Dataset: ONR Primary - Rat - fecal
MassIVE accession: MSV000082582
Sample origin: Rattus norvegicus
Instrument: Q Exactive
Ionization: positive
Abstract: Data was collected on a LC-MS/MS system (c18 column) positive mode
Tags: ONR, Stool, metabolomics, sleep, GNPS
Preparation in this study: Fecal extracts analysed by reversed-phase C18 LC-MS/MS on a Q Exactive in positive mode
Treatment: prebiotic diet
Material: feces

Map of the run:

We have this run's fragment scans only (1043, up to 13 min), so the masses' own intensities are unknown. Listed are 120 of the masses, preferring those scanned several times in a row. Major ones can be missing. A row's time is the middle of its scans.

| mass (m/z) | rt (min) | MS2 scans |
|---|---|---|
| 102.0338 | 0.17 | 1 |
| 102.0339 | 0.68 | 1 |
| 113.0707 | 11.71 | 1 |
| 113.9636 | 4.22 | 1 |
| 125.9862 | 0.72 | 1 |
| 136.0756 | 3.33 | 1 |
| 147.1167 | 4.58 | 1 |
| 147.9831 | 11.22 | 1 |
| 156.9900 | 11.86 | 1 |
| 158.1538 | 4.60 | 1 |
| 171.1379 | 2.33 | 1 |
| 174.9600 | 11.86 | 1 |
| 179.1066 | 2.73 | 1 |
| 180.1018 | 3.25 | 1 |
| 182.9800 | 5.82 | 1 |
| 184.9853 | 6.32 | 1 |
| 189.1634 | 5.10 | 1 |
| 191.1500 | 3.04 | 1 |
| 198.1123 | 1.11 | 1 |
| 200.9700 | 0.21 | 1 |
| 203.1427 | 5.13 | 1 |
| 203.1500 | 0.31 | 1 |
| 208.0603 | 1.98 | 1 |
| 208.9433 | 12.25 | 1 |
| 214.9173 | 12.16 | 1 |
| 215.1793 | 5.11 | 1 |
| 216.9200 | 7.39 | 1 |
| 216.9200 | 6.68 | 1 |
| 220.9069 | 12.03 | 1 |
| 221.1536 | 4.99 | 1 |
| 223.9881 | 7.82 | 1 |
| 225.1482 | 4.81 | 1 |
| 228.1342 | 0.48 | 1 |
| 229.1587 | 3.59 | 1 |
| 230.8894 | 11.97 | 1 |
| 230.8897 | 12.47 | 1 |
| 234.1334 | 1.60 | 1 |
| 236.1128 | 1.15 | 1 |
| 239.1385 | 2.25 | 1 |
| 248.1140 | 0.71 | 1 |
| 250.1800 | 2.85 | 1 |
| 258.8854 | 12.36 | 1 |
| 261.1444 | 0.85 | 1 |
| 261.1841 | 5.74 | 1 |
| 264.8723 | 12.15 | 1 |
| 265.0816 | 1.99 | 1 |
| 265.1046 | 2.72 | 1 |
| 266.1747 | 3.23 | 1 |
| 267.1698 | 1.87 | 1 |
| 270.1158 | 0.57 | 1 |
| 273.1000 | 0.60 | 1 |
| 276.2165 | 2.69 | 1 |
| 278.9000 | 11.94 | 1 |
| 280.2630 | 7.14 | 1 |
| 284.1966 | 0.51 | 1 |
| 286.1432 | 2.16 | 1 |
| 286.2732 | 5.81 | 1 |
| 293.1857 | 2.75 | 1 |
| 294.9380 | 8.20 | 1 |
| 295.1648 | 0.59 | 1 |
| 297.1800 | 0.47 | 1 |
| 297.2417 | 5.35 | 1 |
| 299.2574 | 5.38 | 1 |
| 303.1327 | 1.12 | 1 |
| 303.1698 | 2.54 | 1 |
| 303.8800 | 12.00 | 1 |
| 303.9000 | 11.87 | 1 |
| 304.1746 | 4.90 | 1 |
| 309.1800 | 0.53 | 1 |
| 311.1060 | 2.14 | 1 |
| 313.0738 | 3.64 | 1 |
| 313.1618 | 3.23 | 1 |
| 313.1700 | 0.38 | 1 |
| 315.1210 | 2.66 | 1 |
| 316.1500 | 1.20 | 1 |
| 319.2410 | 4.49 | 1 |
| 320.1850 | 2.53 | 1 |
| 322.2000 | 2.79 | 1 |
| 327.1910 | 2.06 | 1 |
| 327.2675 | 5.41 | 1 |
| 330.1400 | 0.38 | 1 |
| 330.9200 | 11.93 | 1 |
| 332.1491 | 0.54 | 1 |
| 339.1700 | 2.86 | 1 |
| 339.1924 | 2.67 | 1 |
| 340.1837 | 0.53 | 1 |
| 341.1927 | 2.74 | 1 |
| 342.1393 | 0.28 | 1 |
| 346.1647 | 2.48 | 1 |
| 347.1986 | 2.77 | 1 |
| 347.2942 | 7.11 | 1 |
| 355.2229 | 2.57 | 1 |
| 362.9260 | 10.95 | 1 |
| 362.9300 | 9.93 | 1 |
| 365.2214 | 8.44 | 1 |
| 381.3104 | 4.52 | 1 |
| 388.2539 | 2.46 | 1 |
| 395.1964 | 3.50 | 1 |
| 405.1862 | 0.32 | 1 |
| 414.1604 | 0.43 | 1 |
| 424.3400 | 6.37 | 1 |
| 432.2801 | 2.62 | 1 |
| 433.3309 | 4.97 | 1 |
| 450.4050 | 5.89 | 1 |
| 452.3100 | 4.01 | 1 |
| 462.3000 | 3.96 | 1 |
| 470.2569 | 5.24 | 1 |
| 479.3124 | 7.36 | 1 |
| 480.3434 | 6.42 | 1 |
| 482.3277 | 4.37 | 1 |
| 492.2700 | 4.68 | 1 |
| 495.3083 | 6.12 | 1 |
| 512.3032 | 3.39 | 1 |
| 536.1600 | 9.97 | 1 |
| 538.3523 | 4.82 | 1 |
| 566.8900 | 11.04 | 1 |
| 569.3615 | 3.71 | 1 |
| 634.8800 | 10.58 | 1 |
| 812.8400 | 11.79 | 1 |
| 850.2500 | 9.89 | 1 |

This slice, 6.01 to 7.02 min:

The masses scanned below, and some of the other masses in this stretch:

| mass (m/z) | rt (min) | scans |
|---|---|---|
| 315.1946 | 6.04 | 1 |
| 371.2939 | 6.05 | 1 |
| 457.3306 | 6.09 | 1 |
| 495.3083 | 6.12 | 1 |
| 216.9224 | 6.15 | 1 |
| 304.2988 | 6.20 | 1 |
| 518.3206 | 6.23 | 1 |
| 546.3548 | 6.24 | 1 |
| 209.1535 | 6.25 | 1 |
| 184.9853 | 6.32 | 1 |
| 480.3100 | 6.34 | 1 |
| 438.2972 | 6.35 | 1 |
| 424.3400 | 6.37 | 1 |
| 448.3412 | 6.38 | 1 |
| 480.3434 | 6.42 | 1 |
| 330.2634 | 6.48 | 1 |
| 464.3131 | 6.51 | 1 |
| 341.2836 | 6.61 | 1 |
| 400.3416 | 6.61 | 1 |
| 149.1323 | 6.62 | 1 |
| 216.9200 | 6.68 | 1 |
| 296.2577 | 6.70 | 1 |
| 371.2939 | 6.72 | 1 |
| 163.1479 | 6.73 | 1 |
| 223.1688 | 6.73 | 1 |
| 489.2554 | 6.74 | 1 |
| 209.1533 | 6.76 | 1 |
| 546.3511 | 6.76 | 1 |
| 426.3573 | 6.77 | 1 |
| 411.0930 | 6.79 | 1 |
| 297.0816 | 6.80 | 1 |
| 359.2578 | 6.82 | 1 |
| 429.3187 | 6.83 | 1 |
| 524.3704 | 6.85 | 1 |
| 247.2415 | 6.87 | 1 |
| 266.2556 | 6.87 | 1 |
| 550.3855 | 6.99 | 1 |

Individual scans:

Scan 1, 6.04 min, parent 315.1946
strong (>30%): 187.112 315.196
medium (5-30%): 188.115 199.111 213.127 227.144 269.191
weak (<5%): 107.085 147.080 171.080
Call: Putatively 1,4a-dimethyl-9-oxo-7-propan-2-yl-3,4,10,10a-tetrahydro-2H-phenanthrene-1-carboxylic acid (C20H26O3, [M+H]+): CC(C)c1ccc2c(c1)C(=O)CC1C(C)(C(=O)O)CCCC21C. (Lipids and lipid-like molecules > Prenol lipids).
Assigned peaks:
147.080 = C10H11O+
171.080 = C12H11O+
187.112 = C13H15O+
199.111 = C14H15O+
213.127 = C15H17O+
227.144 = C16H19O+ (loss of C4H8O2)
315.196 = C20H27O3+ precursor

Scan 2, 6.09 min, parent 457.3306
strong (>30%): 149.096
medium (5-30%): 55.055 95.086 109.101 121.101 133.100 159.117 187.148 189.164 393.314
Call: Likely formula C29H44O4 ([M+H]+, ion C29H45O4+). Estimated probability 0.85.
Assigned peaks:
55.055 = C4H7+
95.086 = C7H11+
109.101 = C8H13+
121.101 = C9H13+
133.100 = C10H13+
149.096 = C10H13O+
159.117 = C12H15+
187.148 = C14H19+
189.164 = C14H21+
393.314 = C28H41O+ (loss of CH2O2 + H2O)
Structure candidates for C29H44O4 [M+H]+, most likely first:
30-Norhederagenin, C=C1CCC2(C(=O)O)CCC3(C)C(=CCC4C5(C)CCC(O)C(C)(CO)C5CCC43C)C2C1 0.11
CC(C)=CCCC1=C2C(CC3(C)C2CC(O)C2C4(C)CCC(O)C(C)C4CCC23C)OC1=O 0.04
not listed 0.85

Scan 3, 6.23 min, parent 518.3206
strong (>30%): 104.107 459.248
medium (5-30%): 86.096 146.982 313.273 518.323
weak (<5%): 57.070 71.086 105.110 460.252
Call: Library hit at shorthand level: LPC 16:0 | C24H50NO7P | [M+Na]+. The spectrum gives chain length, not branching or attachment site. Compound class: lysophosphatidylcholine.
Assigned peaks:
57.070 = C4H9+
71.086 = C5H11+
86.096 = C5H12N+
104.107 = C5H14NO+
146.982 = C2H5NaO4P+
313.273 = C19H37O3+
459.248 = C21H41NaO7P+ (loss of C3H9N)
518.323 = C24H50NNaO7P+ precursor

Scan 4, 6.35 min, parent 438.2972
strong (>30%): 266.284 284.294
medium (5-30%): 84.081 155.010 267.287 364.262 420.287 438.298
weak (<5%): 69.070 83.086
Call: Lipid LPE O-16:1 (C21H44NO6P, [M+H]+), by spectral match. The chain is known only by its carbons and double bonds. Class: ether lysophosphatidylethanolamine.
Assigned peaks:
83.086 = C6H11+
84.081 = C5H10N+
155.010 = C3H8O5P+
266.284 = C18H36N+
284.294 = C18H38NO+
364.262 = C18H39NO4P+ (loss of C3H6O2)
420.287 = C21H43NO5P+ (loss of H2O)
438.298 = C21H45NO6P+ precursor

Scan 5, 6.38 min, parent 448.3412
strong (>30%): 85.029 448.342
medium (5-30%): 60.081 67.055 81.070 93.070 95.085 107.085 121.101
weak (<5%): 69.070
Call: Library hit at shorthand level: CAR 20:4 | C27H45NO4 | [M+H]+. The chain is known only by its carbons and double bonds. (acylcarnitine).
Assigned peaks:
60.081 = C3H10N+
67.055 = C5H7+
69.070 = C5H9+
81.070 = C6H9+
85.029 = C4H5O2+
93.070 = C7H9+
95.085 = C7H11+
107.085 = C8H11+
448.342 = C27H46NO4+ precursor

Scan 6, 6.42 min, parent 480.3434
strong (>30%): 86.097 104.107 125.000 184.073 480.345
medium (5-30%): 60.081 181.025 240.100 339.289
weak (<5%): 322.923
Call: Likely formula C24H50NO6P ([M+H]+, ion C24H51NO6P+). Estimated probability 0.96. Class: Glycerophospholipids.
Assigned peaks:
60.081 = C3H10N+
86.097 = C5H12N+
104.107 = C5H14NO+
125.000 = C2H6O4P+
181.025 = C5H10O5P+
184.073 = C5H15NO4P+
240.100 = C8H19NO5P+
339.289 = C21H39O3+
480.345 = C24H51NO6P+ precursor

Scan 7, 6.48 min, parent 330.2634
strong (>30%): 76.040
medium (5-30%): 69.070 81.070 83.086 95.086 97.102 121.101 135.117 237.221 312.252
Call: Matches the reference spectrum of 3-hydroxyhexadecanoyl glycine. Formula C18H35NO4, ion [M+H]+, structure CCCCCCCCCCCCCC(O)CC(=O)NCC(=O)O. The spectrum does not place double bonds or branches. Belongs to Organic acids and derivatives / Carboxylic acids and derivatives.
Assigned peaks:
69.070 = C5H9+
76.040 = C2H6NO2+
81.070 = C6H9+
83.086 = C6H11+
95.086 = C7H11+
97.102 = C7H13+
121.101 = C9H13+
135.117 = C10H15+
237.221 = C16H29O+ (loss of C2H7NO3)

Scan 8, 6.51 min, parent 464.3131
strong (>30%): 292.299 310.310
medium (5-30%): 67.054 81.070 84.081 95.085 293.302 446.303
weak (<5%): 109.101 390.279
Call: Likely formula C23H46NO6P ([M+H]+, ion C23H47NO6P+). Estimated probability 0.98. Class: Glycerophospholipids.
Assigned peaks:
67.054 = C5H7+
81.070 = C6H9+
84.081 = C5H10N+
95.085 = C7H11+
109.101 = C8H13+
292.299 = C20H38N+
310.310 = C20H40NO+
446.303 = C23H45NO5P+ (loss of H2O)
Structure candidates for C23H46NO6P [M+H]+, most likely first:
CCCCCC=CCC=CCCCCCCCCNCCOP(=O)(O)OCC(O)CO (in silico) 0.13
not listed 0.87

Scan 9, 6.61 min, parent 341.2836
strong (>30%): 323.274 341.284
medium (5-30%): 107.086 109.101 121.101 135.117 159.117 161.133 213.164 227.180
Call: Composition C24H37O+; not identified further. Estimated probability 1.00. Class: Steroids and steroid derivatives.
Assigned peaks:
107.086 = C8H11+
109.101 = C8H13+
121.101 = C9H13+
135.117 = C10H15+
159.117 = C12H15+
161.133 = C12H17+
213.164 = C16H21+
227.180 = C17H23+
323.274 = C24H35+ (loss of H2O)
341.284 = C24H37O+ precursor
Structure candidates, most likely first:
CC(CCC=O)C1CCC2C3CCC4CC(O)CCC4(C)C3=CCC12C as [M+H-H2O]+ 0.04
CC(=O)CCCC1CCC2C3CC=C4CC(O)CCC4(C)C3CCC12C as [M+H-H2O]+ 0.03
Lithocholic acid, CC(CCC(=O)O)C1CCC2C3CCC4CC(O)CCC4(C)C3CCC12C as [M+H-2H2O]+ 0.03
not listed 0.90

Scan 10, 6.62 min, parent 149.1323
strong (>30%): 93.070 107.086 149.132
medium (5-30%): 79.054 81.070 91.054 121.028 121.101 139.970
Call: Composition C11H17+; not identified further. Estimated probability 1.00.
Assigned peaks:
79.054 = C6H7+ (loss of C5H10)
81.070 = C6H9+ (loss of C5H8)
91.054 = C7H7+ (loss of C4H10)
93.070 = C7H9+ (loss of C4H8)
107.086 = C8H11+ (loss of C3H6)
121.101 = C9H13+ (loss of C2H4)
149.132 = C11H17+ precursor

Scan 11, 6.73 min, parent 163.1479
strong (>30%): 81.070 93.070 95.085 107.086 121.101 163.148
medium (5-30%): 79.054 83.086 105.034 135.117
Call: Composition C12H19+; not identified further. Estimated probability 0.99.
Assigned peaks:
79.054 = C6H7+ (loss of C6H12)
81.070 = C6H9+ (loss of C6H10)
83.086 = C6H11+ (loss of C6H8)
93.070 = C7H9+ (loss of C5H10)
95.085 = C7H11+ (loss of C5H8)
107.086 = C8H11+ (loss of C4H8)
121.101 = C9H13+ (loss of C3H6)
135.117 = C10H15+ (loss of C2H4)
163.148 = C12H19+ precursor

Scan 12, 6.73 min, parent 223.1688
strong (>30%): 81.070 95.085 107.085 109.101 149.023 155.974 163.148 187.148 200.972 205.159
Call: Composition C14H23O2+; not identified further. Estimated probability 1.00.
Assigned peaks:
81.070 = C6H9+
95.085 = C7H11+
107.085 = C8H11+
109.101 = C8H13+
163.148 = C12H19+ (loss of C2H4O2)
187.148 = C14H19+ (loss of 2 H2O)
205.159 = C14H21O+ (loss of H2O)

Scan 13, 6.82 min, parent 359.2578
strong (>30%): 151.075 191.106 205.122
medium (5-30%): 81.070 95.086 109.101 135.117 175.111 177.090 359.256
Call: Composition C23H35O3+; not identified further. Estimated probability 1.00.
Assigned peaks:
81.070 = C6H9+
95.086 = C7H11+
109.101 = C8H13+
135.117 = C10H15+
151.075 = C9H11O2+
175.111 = C12H15O+
191.106 = C12H15O2+
205.122 = C13H17O2+
359.256 = C23H35O3+ precursor

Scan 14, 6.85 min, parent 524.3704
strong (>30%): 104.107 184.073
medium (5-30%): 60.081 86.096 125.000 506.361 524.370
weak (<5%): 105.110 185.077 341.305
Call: Level 3: LPC 18:0 | C26H54NO7P | [M+H]+.
Assigned peaks:
60.081 = C3H10N+
86.096 = C5H12N+
104.107 = C5H14NO+
125.000 = C2H6O4P+
184.073 = C5H15NO4P+
506.361 = C26H53NO6P+ (loss of H2O)
524.370 = C26H55NO7P+ precursor

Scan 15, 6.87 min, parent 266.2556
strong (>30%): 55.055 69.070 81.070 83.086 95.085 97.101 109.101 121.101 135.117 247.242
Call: A weak lead: FA 18:1, C18H34O2, [M+H-H2O]+. What was isolated is the M+1 isotope of that ion. Estimated probability 0.57.

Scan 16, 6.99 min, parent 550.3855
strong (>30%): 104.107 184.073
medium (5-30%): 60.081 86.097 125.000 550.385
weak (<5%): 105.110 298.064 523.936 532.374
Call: lysophosphatidylcholine; LPC 20:1; C28H56NO7P; [M+H]+. Double-bond position and branching are not determined.
Assigned peaks:
60.081 = C3H10N+
86.097 = C5H12N+
104.107 = C5H14NO+
125.000 = C2H6O4P+
184.073 = C5H15NO4P+
550.385 = C28H57NO7P+ precursor

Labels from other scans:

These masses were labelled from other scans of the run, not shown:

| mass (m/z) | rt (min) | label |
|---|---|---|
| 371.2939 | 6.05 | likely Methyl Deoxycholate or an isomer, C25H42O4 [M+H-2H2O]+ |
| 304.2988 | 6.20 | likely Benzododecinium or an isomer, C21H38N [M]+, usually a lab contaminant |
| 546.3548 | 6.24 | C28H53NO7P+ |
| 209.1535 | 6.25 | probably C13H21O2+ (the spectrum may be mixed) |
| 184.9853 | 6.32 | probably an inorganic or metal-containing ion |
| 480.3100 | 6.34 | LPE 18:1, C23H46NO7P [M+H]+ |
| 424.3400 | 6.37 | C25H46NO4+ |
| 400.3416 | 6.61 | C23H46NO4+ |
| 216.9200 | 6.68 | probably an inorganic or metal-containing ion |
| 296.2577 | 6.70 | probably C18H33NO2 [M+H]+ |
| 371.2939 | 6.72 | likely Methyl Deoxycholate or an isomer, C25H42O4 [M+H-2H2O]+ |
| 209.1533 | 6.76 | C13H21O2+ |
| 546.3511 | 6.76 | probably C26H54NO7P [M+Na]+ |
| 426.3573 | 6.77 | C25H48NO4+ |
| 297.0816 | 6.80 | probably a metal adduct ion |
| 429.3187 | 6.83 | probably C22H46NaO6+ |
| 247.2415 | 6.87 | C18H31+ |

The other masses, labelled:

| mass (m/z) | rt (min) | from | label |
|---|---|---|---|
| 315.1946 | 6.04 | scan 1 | putatively 1,4a-dimethyl-9-oxo-7-propan-2-yl-3,4,10,10a-tetrahydro-2H-phenanthrene-1-carboxylic acid, C20H26O3 [M+H]+ |
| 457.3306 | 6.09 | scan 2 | probably C29H44O4 [M+H]+ |
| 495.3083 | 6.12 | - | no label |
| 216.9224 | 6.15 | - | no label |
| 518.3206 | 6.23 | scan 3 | putatively LPC 16:0, C24H50NO7P [M+Na]+ |
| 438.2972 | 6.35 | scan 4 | putatively LPE O-16:1, C21H44NO6P [M+H]+ |
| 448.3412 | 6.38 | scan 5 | putatively CAR 20:4, C27H45NO4 [M+H]+ |
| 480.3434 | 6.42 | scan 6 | probably C24H50NO6P [M+H]+ |
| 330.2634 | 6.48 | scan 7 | putatively 3-hydroxyhexadecanoyl glycine or an isomer, C18H35NO4 [M+H]+ |
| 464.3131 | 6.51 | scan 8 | probably C23H46NO6P [M+H]+ |
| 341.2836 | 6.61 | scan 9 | C24H37O+ |
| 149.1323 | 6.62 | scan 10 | C11H17+ |
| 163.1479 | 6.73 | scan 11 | C12H19+ |
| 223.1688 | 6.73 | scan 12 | C14H23O2+ |
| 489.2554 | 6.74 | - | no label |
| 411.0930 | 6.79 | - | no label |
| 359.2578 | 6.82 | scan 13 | C23H35O3+ |
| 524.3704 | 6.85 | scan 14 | LPC 18:0, C26H54NO7P [M+H]+ |
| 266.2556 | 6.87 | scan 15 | perhaps an isotope peak of C18H33O+ |
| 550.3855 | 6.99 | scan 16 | LPC 20:1, C28H56NO7P [M+H]+ |